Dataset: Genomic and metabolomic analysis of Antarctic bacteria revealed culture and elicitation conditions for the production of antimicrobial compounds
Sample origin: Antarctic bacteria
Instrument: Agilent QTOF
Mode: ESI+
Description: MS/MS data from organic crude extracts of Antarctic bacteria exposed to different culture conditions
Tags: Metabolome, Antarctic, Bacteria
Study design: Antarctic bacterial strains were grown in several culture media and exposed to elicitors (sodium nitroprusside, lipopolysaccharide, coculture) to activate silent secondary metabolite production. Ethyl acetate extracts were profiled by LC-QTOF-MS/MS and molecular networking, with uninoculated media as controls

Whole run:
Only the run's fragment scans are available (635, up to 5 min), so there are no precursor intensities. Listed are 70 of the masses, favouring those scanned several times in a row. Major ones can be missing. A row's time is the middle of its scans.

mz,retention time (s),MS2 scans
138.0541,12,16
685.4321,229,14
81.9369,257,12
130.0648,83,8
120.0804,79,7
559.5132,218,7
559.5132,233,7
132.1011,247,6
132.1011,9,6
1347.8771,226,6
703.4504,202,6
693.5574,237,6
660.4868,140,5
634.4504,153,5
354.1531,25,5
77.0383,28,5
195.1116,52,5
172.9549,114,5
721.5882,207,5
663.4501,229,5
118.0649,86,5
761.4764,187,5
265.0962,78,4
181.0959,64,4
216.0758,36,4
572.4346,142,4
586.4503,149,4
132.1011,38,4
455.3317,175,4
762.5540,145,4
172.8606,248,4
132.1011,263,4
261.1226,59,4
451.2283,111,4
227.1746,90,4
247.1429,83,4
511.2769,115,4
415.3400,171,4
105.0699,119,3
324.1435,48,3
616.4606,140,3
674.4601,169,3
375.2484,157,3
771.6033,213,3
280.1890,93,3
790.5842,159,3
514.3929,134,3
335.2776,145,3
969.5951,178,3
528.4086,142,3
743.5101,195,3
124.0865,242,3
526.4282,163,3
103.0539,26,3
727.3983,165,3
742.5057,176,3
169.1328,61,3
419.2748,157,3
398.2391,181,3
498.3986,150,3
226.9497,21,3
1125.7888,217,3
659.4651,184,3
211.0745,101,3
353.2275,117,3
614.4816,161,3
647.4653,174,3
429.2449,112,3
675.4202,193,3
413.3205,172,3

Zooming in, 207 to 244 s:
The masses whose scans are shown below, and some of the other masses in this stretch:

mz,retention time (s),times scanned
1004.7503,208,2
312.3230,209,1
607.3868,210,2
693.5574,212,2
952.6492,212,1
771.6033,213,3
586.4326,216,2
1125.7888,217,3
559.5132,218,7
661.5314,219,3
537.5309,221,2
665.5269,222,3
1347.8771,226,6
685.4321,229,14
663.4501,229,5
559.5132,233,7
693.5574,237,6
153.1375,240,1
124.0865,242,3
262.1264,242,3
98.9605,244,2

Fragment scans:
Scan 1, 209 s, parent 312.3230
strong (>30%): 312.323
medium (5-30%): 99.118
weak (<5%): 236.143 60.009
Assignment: Ion formula probably C20H42NO+.
Peak assignments: 312.323: C20H42NO+ precursor; 99.118: C7H15+

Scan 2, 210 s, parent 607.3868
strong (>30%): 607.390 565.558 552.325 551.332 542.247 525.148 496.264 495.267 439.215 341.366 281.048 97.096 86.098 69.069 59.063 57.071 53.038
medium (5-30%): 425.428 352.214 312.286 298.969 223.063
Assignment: Low-mass fragments fit 69.069 C5H9+, 57.071 C4H9+.

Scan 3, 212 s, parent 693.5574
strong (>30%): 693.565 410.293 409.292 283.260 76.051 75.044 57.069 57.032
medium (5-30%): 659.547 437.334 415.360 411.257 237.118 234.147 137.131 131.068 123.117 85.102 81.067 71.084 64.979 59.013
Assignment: C40H78NaO7+; most likely C40H78O7 as [M+Na]+. No structure assigned. A better scan would help confirm this.
Peak assignments: 693.565: C40H78NaO7+ precursor; 409.292: C22H42NaO5+; 283.260: C18H35O2+; 123.117: C9H15+; 85.102: C6H13+; 75.044: C3H7O2+; 71.084: C5H11+; 59.013: C2H3O2+; 57.069: C4H9+; 57.032: C3H5O+

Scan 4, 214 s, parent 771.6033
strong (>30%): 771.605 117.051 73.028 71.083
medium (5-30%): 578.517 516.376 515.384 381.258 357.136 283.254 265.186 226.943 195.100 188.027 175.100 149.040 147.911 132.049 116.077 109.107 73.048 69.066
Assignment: Low-mass fragments fit 73.028 C3H5O2+.

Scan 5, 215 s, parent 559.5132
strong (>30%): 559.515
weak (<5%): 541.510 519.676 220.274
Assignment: Ion formula C34H68N2NaO2+; adduct and structure open. This ion alone may not settle the call.

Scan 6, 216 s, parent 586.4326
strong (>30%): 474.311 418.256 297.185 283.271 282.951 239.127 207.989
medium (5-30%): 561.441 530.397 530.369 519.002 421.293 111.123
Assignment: Ion formula probably C36H61NO3P+. A better scan would help confirm this.

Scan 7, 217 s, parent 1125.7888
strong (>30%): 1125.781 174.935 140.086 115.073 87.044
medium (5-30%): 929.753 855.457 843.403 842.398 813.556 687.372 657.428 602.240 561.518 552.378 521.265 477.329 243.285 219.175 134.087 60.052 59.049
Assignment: Low-mass fragments fit 87.044 C4H7O2+, 59.049 C3H7O+.

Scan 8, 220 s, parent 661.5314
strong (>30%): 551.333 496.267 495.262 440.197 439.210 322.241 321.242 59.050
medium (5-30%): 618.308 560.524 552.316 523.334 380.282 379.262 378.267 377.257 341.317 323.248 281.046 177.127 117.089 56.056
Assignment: Ion formula probably C39H74NaO6+. A better scan would help confirm this. Much of the strong signal is not assigned to this ion.

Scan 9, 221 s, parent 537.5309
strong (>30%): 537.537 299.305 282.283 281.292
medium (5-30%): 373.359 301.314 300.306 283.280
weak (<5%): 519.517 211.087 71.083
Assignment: C34H69N2O2+; most likely C34H68N2O2 as [M+H]+. No structure assigned. A better scan would help confirm this.
Ranked candidates for C34H68N2O2 [M+H]+: N-[2-(hexadecanoylamino)ethyl]hexadecanamide, CCCCCCCCCCCCCCCC(=O)NCCNC(=O)CCCCCCCCCCCCCCC, p=45%; not listed, p=55%
Peak assignments: 537.537: C34H69N2O2+ precursor; 299.305: C18H39N2O+; 281.292: C18H37N2+

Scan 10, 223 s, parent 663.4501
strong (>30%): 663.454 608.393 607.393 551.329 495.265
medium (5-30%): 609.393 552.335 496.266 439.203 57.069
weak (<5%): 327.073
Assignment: Putatively Tris(2,4-di-tert-butylphenyl)phosphate (C42H63O4P, [M+H]+): CC(C)(C)c1ccc(OP(=O)(Oc2ccc(C(C)(C)C)cc2C(C)(C)C)Oc2ccc(C(C)(C)C)cc2C(C)(C)C)c(C(C)(C)C)c1.
Peak assignments: 663.454: C42H64O4P+ precursor; 607.393: C38H56O4P+ loss of C4H8; 551.329: C34H48O4P+; 495.265: C30H40O4P+; 439.203: C26H32O4P+

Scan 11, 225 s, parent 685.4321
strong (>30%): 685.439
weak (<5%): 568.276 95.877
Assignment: Appears at about the same time as scan 10, and together they fit one molecule, C42H63O4P, as [M+H]+ there and [M+Na]+ here. That would make the ion C42H63NaO4P+.

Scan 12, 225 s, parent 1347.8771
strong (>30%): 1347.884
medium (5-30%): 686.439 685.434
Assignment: Elutes with scan 10, and the two masses fit one molecule, C42H63O4P, as [M+H]+ there and [2M+Na]+ here. So this ion is probably C84H126NaO8P2+.

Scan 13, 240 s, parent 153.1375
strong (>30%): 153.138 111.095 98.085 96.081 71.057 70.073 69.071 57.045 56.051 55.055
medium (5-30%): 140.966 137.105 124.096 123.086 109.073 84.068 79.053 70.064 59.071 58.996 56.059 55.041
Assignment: Ion formula C9H17N2+; adduct and structure open.
Peak assignments: 153.138: C9H17N2+ precursor; 137.105: C8H13N2+ loss of CH4; 96.081: C6H10N+ loss of C3H7N; 79.053: C6H7+ loss of C3H10N2; 70.064: C4H8N+ loss of C5H9N; 69.071: C5H9+ loss of C4H8N2; 57.045: C2H5N2+ loss of C7H12; 56.051: C3H6N+ loss of C6H11N; 55.055: C4H7+ loss of C5H10N2

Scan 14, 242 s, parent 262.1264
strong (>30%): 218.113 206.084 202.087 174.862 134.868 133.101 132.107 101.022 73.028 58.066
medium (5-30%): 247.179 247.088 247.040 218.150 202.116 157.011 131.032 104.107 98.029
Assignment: Low-mass fragments fit 133.101 C10H13+, 104.107 C5H14NO+, 73.028 C3H5O2+, 58.066 C3H8N+. Ranked ion formulas (unconfirmed): C11H20NO6+, score 0.32.

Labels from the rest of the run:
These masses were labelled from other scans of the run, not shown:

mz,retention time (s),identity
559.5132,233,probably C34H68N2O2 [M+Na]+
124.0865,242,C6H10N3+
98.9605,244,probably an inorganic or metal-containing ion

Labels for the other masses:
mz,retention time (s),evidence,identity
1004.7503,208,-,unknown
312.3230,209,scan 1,tentatively C20H42NO+
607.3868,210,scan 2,unknown
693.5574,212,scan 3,probably C40H78O7 [M+Na]+
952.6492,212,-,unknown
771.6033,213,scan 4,unknown
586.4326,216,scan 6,tentatively C36H61NO3P+
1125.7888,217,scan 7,unknown
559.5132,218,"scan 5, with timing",probably [M+Na]+ of the molecule that gives 537.5309 (C34H68N2O2)
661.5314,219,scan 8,tentatively C39H74NaO6+ (the spectrum may be mixed)
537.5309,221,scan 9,probably C34H68N2O2 [M+H]+
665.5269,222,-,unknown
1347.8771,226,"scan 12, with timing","probably [2M+Na]+ of the molecule that gives 663.4501 (putatively Tris(2,4-di-tert-butylphenyl)phosphate), usually a lab contaminant"
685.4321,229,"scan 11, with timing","probably [M+Na]+ of the molecule that gives 663.4501 (putatively Tris(2,4-di-tert-butylphenyl)phosphate), usually a lab contaminant"
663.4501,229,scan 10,"putatively Tris(2,4-di-tert-butylphenyl)phosphate, C42H63O4P [M+H]+, usually a lab contaminant"
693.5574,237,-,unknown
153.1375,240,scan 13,C9H17N2+
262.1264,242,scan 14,unknown

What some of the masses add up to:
- At 221 s, 2 masses probably come from one molecule, C34H68N2O2: 537.5309 [M+H]+ and 559.5132 [M+Na]+.
- At 229 s, 3 masses probably come from one molecule, putatively Tris(2,4-di-tert-butylphenyl)phosphate (C42H63O4P), usually a lab contaminant: 663.4501 [M+H]+, 685.4321 [M+Na]+ and 1347.8771 [2M+Na]+.